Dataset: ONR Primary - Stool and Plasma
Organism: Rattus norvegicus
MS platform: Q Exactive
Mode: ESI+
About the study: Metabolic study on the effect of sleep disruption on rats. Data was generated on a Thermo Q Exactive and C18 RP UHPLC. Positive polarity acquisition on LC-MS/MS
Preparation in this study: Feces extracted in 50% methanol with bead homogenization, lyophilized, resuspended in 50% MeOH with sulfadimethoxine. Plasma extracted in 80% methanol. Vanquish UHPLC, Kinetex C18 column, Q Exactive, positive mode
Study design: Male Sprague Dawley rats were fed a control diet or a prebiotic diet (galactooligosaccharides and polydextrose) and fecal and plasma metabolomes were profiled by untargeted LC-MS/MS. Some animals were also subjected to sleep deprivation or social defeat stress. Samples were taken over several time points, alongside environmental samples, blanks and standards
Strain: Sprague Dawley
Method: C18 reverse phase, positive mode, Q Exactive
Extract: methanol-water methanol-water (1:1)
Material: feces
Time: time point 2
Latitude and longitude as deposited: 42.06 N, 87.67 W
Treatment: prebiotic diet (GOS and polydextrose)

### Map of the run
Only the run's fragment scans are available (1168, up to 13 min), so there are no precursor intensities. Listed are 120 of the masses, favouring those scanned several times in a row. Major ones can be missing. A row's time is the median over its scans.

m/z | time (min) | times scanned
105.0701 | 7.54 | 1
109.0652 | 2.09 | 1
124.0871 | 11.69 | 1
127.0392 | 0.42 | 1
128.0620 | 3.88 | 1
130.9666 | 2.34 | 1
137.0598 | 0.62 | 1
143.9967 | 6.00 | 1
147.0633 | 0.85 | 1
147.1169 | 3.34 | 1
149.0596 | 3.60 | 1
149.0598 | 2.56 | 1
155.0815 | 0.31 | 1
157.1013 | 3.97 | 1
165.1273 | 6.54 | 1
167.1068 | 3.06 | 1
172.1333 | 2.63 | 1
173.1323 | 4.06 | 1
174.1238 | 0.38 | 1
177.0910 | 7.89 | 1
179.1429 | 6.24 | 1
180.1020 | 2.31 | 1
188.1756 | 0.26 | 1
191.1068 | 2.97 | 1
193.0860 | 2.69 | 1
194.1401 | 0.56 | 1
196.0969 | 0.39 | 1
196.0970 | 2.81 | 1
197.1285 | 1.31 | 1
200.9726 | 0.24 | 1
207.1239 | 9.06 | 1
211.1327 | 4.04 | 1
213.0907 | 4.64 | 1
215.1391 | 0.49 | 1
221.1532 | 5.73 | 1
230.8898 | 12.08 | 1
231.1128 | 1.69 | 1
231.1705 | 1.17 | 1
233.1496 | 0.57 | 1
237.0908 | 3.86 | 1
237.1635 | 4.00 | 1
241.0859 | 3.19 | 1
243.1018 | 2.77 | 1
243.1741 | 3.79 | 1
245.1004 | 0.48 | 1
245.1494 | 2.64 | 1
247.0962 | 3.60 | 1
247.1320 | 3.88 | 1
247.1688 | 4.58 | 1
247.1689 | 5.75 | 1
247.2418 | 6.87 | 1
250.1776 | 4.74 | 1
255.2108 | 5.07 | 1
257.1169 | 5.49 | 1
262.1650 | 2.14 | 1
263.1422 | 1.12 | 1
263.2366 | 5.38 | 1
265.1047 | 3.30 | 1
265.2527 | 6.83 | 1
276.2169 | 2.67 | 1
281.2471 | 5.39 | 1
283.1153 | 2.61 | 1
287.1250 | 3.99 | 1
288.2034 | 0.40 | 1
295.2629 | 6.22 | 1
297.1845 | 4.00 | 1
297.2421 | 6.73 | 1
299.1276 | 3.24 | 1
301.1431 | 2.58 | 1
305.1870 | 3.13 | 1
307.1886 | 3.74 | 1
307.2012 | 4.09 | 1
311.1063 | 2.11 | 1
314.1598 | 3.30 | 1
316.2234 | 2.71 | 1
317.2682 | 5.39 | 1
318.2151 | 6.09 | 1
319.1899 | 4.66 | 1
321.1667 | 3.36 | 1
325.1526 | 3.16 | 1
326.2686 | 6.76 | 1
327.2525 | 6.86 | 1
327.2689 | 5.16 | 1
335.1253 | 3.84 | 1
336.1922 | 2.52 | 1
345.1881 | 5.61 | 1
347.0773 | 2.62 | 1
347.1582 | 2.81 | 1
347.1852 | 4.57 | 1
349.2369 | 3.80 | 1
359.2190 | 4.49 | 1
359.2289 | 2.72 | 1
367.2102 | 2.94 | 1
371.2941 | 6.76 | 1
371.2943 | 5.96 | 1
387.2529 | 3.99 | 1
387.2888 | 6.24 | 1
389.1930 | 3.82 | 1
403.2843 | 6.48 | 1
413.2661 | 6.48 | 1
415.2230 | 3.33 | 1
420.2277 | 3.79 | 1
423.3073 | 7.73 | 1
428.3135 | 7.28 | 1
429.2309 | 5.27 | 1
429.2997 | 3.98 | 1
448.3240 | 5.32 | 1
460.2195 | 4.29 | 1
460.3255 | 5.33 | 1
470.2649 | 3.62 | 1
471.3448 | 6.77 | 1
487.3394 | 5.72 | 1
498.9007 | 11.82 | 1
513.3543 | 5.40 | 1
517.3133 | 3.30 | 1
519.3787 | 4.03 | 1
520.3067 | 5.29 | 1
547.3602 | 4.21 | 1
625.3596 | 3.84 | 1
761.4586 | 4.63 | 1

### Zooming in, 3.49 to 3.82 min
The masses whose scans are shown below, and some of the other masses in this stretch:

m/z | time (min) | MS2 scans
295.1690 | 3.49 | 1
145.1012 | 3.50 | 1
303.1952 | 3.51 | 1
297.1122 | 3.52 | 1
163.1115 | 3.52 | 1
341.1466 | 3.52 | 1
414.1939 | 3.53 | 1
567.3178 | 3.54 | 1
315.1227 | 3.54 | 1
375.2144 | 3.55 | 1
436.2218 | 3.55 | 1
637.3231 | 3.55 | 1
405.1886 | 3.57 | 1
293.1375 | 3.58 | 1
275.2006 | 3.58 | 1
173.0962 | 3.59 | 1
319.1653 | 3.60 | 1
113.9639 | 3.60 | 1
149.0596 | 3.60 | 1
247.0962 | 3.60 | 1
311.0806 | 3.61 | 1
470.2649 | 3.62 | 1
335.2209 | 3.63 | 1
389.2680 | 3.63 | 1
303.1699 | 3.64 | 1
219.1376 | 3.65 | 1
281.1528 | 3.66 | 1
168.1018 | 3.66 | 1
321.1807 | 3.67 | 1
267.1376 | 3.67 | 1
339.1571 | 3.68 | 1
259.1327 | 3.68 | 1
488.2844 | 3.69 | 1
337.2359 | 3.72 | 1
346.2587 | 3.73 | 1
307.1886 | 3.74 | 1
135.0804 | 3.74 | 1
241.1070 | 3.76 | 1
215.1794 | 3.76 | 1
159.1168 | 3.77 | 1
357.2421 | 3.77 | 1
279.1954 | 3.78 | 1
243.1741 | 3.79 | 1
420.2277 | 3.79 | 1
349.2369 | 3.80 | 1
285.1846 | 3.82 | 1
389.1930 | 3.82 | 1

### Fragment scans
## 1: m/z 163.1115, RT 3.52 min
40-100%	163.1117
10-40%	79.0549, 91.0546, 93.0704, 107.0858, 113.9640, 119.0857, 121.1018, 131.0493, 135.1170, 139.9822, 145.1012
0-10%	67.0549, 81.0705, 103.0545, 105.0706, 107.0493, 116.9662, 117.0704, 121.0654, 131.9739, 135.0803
Composition C11H15O+; not identified further. (p = 1.00).
Peak formulas, by exact mass: 163.1117: C11H15O+ (precursor); 145.1012: C11H13+; 135.1170: C10H15+; 135.0803: C9H11O+; 121.1018: C9H13+; 121.0654: C8H9O+; 119.0857: C9H11+; 117.0704: C9H9+; 107.0858: C8H11+; 107.0493: C7H7O+; 105.0706: C8H9+; 103.0545: C8H7+; 93.0704: C7H9+; 91.0546: C7H7+; 81.0705: C6H9+; 79.0549: C6H7+; 67.0549: C5H7+

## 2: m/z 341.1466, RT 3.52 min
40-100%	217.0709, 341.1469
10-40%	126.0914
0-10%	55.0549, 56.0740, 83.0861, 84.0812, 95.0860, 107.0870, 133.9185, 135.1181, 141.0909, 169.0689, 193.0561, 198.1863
Ion formula probably C17H22N2NaO4+. (p = 0.54).
Peak formulas, by exact mass: 341.1469: C17H22N2NaO4+ (precursor); 217.0709: C10H12NNaO3+•; 141.0909: C8H13O2+; 126.0914: C7H12NO+; 95.0860: C7H11+; 84.0812: C5H10N+; 83.0861: C6H11+; 55.0549: C4H7+

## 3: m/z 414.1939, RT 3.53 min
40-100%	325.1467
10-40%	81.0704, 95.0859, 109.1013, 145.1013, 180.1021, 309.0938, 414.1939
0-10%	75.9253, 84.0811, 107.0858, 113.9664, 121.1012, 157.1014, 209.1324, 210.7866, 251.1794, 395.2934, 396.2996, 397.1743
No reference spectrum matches. Tentative formulas, best first: C20H32NO6S+ 0.75; C23H29ClN3O2+ 0.14. Assuming C20H32NO6S+: peaks explained: 325.1467 C17H25O4S+, 251.1794 C19H23+, 209.1324 C16H17+, 180.1021 C10H14NO2+, 157.1014 C12H13+, 145.1013 C11H13+, 121.1012 C9H13+, 109.1013 C8H13+, 107.0858 C8H11+, 95.0859 C7H11+, 84.0811 C5H10N+, 81.0704 C6H9+.

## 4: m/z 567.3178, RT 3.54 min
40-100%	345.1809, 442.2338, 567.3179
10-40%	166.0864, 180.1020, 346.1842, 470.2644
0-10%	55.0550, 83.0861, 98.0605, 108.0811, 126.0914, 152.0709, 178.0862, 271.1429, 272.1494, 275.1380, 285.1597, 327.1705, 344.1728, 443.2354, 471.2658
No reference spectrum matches. Tentative formulas, best first: C31H43N4O6+ 0.11. Low-mass fragments fit 126.0914 C7H12NO+, 98.0605 C5H8NO+, 83.0861 C6H11+.

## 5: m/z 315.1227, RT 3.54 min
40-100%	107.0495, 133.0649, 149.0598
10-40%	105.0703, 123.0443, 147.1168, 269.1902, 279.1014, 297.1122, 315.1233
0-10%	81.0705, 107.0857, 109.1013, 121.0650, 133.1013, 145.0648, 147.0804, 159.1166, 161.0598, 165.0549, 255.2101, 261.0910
Likely formula C18H18O5 ([M+H]+, ion C18H19O5+). (p = 0.85).
Ranked candidates for C18H18O5 [M+H]+: 5-Hydroxyenterolactone, O=C1OCC(Cc2cccc(O)c2)C1Cc1cc(O)cc(O)c1: 0.18; 6-Hydroxyenterolactone, O=C1OCC(Cc2cccc(O)c2)C1Cc1cc(O)ccc1O: 0.06; 4'-Hydroxyenterolactone, O=C1OCC(Cc2ccc(O)c(O)c2)C1Cc1cccc(O)c1: 0.06; 2-Hydroxyenterolactone, O=C1OCC(Cc2cccc(O)c2)C1Cc1cccc(O)c1O: 0.04; 4-Hydroxyenterolactone, O=C1OCC(Cc2cccc(O)c2)C1Cc1ccc(O)c(O)c1: 0.03; not listed: 0.63
Peak formulas, by exact mass: 315.1233: C18H19O5+ (precursor); 297.1122: C18H17O4+; 279.1014: C18H15O3+; 261.0910: C18H13O2+; 165.0549: C9H9O3+; 161.0598: C10H9O2+; 159.1166: C12H15+; 149.0598: C9H9O2+; 147.1168: C11H15+; 147.0804: C10H11O+; 145.0648: C10H9O+; 133.1013: C10H13+; 133.0649: C9H9O+; 123.0443: C7H7O2+; 121.0650: C8H9O+; 109.1013: C8H13+; 107.0857: C8H11+; 107.0495: C7H7O+; 105.0703: C8H9+; 81.0705: C6H9+

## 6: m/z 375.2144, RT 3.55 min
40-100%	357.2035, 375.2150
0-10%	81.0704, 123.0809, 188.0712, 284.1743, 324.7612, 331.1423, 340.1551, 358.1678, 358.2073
[M+Na]+ of C20H32O5; a weak lead is Prostaglandin E2, CCCCCC(O)C=CC1C(O)CC(=O)C1CC=CCCCC(=O)O or something close to it. (p = 0.59).
Ranked candidates for C20H32O5 [M+Na]+: Prostaglandin E2, CCCCCC(O)C=CC1C(O)CC(=O)C1CC=CCCCC(=O)O: 0.38; PGI2, CCCCCC(O)C=CC1C(O)CC2OC(=CCCCC(=O)O)CC21: 0.27; Prostaglandin H2, CCCCCC(O)C=CC1C2CC(OO2)C1CC=CCCCC(=O)O: 0.08; not listed: 0.27
Peak formulas, by exact mass: 375.2150: C20H32NaO5+ (precursor); 357.2035: C20H30NaO4+

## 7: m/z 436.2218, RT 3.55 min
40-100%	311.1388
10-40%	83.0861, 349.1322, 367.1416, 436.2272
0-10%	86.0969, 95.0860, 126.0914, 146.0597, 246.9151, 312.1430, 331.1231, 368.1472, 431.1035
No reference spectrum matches. Formula: undetermined. Low-mass fragments fit 126.0914 C7H12NO+, 86.0969 C5H12N+, 83.0861 C6H11+.

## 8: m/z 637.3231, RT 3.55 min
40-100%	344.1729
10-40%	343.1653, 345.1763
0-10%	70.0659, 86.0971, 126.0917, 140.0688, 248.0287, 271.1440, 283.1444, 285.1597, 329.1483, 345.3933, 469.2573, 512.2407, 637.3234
Ion formula probably C34H45N4O8+. This ion alone may not settle the call. (p = 0.75).
Peak formulas, by exact mass: 637.3234: C34H45N4O8+ (precursor); 344.1729: C19H24N2O4+•; 343.1653: C19H23N2O4+; 271.1440: C16H19N2O2+

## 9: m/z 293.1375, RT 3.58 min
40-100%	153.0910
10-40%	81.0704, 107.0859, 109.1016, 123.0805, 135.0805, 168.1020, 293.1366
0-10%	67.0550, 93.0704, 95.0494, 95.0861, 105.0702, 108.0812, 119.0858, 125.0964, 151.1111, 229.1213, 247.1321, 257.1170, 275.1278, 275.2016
Likely formula C16H20O5 ([M+H]+, ion C16H21O5+). (p = 0.71).
Peak formulas, by exact mass: 293.1366: C16H21O5+ (precursor); 275.1278: C16H19O4+; 257.1170: C16H17O3+; 153.0910: C9H13O2+; 151.1111: C10H15O+; 135.0805: C9H11O+; 125.0964: C8H13O+; 123.0805: C8H11O+; 119.0858: C9H11+; 109.1016: C8H13+; 107.0859: C8H11+; 105.0702: C8H9+; 95.0861: C7H11+; 95.0494: C6H7O+; 93.0704: C7H9+; 81.0704: C6H9+; 67.0550: C5H7+

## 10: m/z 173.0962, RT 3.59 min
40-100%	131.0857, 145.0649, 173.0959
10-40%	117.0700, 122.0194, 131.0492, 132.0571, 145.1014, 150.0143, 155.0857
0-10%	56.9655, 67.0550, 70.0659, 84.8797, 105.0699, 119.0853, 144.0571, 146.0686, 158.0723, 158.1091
Composition C12H13O+; not identified further. (p = 1.00).
Peak formulas, by exact mass: 173.0959: C12H13O+ (precursor); 158.0723: C11H10O+•; 155.0857: C12H11+; 145.1014: C11H13+; 145.0649: C10H9O+; 144.0571: C10H8O+•; 132.0571: C9H8O+•; 131.0857: C10H11+; 131.0492: C9H7O+; 119.0853: C9H11+; 117.0700: C9H9+; 105.0699: C8H9+; 67.0550: C5H7+

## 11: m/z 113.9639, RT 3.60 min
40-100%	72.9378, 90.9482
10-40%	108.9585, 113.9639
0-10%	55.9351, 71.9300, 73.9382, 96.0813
Likely iron adduct ion: FeC2H4NO+. (p = 0.97)

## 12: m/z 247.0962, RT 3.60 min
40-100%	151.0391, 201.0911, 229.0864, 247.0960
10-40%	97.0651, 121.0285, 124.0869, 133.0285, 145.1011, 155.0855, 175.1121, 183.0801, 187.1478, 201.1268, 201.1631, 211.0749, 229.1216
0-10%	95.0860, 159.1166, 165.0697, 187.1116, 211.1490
Composition C14H15O4+; not identified further. (p = 1.00).
Peak formulas, by exact mass: 247.0960: C14H15O4+ (precursor); 229.0864: C14H13O3+; 211.0749: C14H11O2+; 201.0911: C13H13O2+; 183.0801: C13H11O+; 175.1121: C12H15O+; 165.0697: C13H9+; 159.1166: C12H15+; 155.0855: C12H11+; 151.0391: C8H7O3+; 145.1011: C11H13+; 133.0285: C8H5O2+; 121.0285: C7H5O2+; 97.0651: C6H9O+; 95.0860: C7H11+

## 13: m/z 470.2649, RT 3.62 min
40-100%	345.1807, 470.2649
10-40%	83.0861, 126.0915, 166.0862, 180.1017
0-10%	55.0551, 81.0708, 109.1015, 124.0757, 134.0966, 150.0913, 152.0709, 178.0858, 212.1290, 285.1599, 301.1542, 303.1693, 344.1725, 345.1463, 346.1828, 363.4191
Ion formula probably C26H36N3O5+. Possibly formed in the source. (p = 0.81).
Peak formulas, by exact mass: 470.2649: C26H36N3O5+ (precursor); 345.1807: C19H25N2O4+; 345.1463: C18H21N2O5+; 285.1599: C17H21N2O2+; 180.1017: C10H14NO2+; 166.0862: C9H12NO2+; 152.0709: C8H10NO2+; 126.0915: C7H12NO+; 124.0757: C7H10NO+; 83.0861: C6H11+; 55.0551: C4H7+

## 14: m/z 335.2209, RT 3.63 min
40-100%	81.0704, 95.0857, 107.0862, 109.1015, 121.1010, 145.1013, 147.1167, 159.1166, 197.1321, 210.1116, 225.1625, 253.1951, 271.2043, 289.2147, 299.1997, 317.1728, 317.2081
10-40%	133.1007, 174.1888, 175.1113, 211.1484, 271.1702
Composition C20H31O4+; not identified further. (p = 1.00).
Peak formulas, by exact mass: 271.1702: C18H23O2+; 253.1951: C19H25+; 175.1113: C12H15O+; 159.1166: C12H15+; 147.1167: C11H15+; 145.1013: C11H13+; 133.1007: C10H13+; 121.1010: C9H13+; 109.1015: C8H13+; 107.0862: C8H11+; 95.0857: C7H11+; 81.0704: C6H9+

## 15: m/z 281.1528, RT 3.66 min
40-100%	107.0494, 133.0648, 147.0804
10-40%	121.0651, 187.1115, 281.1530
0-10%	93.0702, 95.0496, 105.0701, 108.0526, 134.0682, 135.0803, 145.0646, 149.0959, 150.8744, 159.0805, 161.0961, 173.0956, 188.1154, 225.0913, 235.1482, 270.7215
Composition C19H21O2+; not identified further. (p = 0.98).
Peak formulas, by exact mass: 281.1530: C19H21O2+ (precursor); 235.1482: C18H19+; 187.1115: C13H15O+; 161.0961: C11H13O+; 147.0804: C10H11O+; 145.0646: C10H9O+; 133.0648: C9H9O+; 121.0651: C8H9O+; 107.0494: C7H7O+

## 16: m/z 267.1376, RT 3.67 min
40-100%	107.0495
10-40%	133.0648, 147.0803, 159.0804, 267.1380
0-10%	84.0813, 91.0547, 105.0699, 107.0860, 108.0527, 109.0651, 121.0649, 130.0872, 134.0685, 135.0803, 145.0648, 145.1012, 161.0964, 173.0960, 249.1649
Composition C18H19O2+; not identified further. (p = 1.00).
Peak formulas, by exact mass: 267.1380: C18H19O2+ (precursor); 173.0960: C12H13O+; 159.0804: C11H11O+; 147.0803: C10H11O+; 135.0803: C9H11O+; 133.0648: C9H9O+; 121.0649: C8H9O+; 107.0495: C7H7O+

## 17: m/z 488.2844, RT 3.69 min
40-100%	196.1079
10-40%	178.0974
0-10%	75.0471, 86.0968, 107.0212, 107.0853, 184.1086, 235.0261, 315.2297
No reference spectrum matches. Formula: undetermined. Low-mass fragments fit 107.0853 C8H11+, 86.0968 C5H12N+.

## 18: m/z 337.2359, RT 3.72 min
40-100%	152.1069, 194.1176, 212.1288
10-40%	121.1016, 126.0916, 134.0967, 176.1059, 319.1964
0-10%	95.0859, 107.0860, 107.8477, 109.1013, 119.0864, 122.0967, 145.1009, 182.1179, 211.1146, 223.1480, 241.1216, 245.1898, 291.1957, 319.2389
Ion formula probably C20H33O4+. This scan alone may not settle the call. Some main peaks are unassigned, so the spectrum may be mixed.

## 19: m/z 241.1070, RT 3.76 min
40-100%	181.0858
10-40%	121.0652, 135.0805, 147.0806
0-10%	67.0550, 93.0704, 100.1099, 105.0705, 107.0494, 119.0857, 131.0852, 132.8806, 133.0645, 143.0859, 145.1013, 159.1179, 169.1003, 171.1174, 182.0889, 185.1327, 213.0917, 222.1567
Likely formula C12H16O5 ([M+H]+, ion C12H17O5+). (p = 0.91).
Peak formulas, by exact mass: 181.0858: C10H13O3+; 147.0806: C10H11O+; 135.0805: C9H11O+; 133.0645: C9H9O+; 121.0652: C8H9O+

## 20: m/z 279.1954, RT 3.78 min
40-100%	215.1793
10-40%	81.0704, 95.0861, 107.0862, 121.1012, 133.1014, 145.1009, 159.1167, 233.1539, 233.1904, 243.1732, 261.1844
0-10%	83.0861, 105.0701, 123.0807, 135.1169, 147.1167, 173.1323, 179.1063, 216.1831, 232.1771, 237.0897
Likely formula C17H26O3 ([M+H]+, ion C17H27O3+). (p = 0.75).
Peak formulas, by exact mass: 261.1844: C17H25O2+; 233.1904: C16H25O+; 233.1539: C15H21O2+; 215.1793: C16H23+; 179.1063: C11H15O2+; 173.1323: C13H17+; 159.1167: C12H15+; 147.1167: C11H15+; 145.1009: C11H13+; 135.1169: C10H15+; 133.1014: C10H13+; 123.0807: C8H11O+; 121.1012: C9H13+; 107.0862: C8H11+; 105.0701: C8H9+; 95.0861: C7H11+; 83.0861: C6H11+; 81.0704: C6H9+

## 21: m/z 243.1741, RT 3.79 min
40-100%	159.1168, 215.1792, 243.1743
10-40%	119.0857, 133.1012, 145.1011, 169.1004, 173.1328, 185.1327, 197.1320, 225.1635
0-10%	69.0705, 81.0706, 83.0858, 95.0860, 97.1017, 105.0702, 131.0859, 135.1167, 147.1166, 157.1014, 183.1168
Elutes with scan 20, and together they fit one molecule, C17H26O3, as [M+H]+ there and [M+H-2H2O]+ here. The ion is then C17H23O+.
Peak formulas, by exact mass: 243.1743: C17H23O+ (precursor); 225.1635: C17H21+; 215.1792: C16H23+; 197.1320: C15H17+; 185.1327: C14H17+; 183.1168: C14H15+; 173.1328: C13H17+; 159.1168: C12H15+; 157.1014: C12H13+; 147.1166: C11H15+; 145.1011: C11H13+; 135.1167: C10H15+; 133.1012: C10H13+; 131.0859: C10H11+; 119.0857: C9H11+; 105.0702: C8H9+; 97.1017: C7H13+; 95.0860: C7H11+; 83.0858: C6H11+; 81.0706: C6H9+; 69.0705: C5H9+

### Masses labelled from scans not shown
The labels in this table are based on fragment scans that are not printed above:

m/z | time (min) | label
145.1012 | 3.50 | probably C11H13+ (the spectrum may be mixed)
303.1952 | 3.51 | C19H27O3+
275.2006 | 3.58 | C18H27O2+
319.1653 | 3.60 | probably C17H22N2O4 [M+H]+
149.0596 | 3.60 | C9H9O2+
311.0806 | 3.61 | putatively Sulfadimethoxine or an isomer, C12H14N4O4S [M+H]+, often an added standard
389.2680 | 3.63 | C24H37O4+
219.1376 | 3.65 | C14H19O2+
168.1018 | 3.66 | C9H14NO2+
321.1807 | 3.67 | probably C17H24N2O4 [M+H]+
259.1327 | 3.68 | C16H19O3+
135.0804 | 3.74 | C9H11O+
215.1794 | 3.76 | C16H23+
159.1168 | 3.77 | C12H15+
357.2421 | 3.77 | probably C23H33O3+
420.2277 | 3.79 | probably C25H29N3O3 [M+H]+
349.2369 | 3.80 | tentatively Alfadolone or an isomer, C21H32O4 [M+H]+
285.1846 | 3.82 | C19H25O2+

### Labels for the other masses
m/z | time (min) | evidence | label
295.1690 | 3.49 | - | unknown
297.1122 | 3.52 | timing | probably [M+H-H2O]+ of the molecule that gives 315.1227 (C18H18O5)
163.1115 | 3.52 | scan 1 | C11H15O+
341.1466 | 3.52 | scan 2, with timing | probably [M+Na]+ of the molecule that gives 319.1653 (C17H22N2O4)
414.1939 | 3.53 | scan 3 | unknown
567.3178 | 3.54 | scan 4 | unknown
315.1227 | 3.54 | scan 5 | probably C18H18O5 [M+H]+
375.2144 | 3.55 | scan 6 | tentatively Prostaglandin E2 or an isomer, C20H32O5 [M+Na]+
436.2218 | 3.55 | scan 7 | unknown
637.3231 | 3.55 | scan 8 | tentatively C34H45N4O8+
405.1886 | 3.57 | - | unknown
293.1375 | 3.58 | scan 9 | probably C16H20O5 [M+H]+
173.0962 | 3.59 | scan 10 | C12H13O+
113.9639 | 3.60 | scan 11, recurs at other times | probably an iron adduct ion (perhaps background, or a peak's tail)
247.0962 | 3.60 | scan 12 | C14H15O4+
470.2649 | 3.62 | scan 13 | tentatively C26H36N3O5+
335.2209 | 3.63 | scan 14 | C20H31O4+
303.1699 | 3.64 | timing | probably [M+H-H2O]+ of the molecule that gives 321.1807 (C17H24N2O4)
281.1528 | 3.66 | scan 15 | C19H21O2+
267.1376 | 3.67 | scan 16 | C18H19O2+
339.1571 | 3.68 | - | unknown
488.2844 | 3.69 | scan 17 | unknown
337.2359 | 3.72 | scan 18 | tentatively C20H33O4+ (the spectrum may be mixed)
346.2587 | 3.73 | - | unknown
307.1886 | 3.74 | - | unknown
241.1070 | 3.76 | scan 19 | probably C12H16O5 [M+H]+
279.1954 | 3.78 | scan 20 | probably C17H26O3 [M+H]+
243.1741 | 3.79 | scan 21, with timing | probably [M+H-2H2O]+ of the molecule that gives 279.1954 (C17H26O3)
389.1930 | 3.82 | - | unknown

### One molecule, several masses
- At 3.54 min, 2 masses probably come from one molecule, C18H18O5: 315.1227 [M+H]+ and 297.1122 [M+H-H2O]+.
- At 3.60 min, 2 masses probably come from one molecule, C17H22N2O4: 319.1653 [M+H]+ and 341.1466 [M+Na]+.
- At 3.67 min, 2 masses probably come from one molecule, C17H24N2O4: 321.1807 [M+H]+ and 303.1699 [M+H-H2O]+.
- At 3.78 min, 2 masses probably come from one molecule, C17H26O3: 279.1954 [M+H]+ and 243.1741 [M+H-2H2O]+.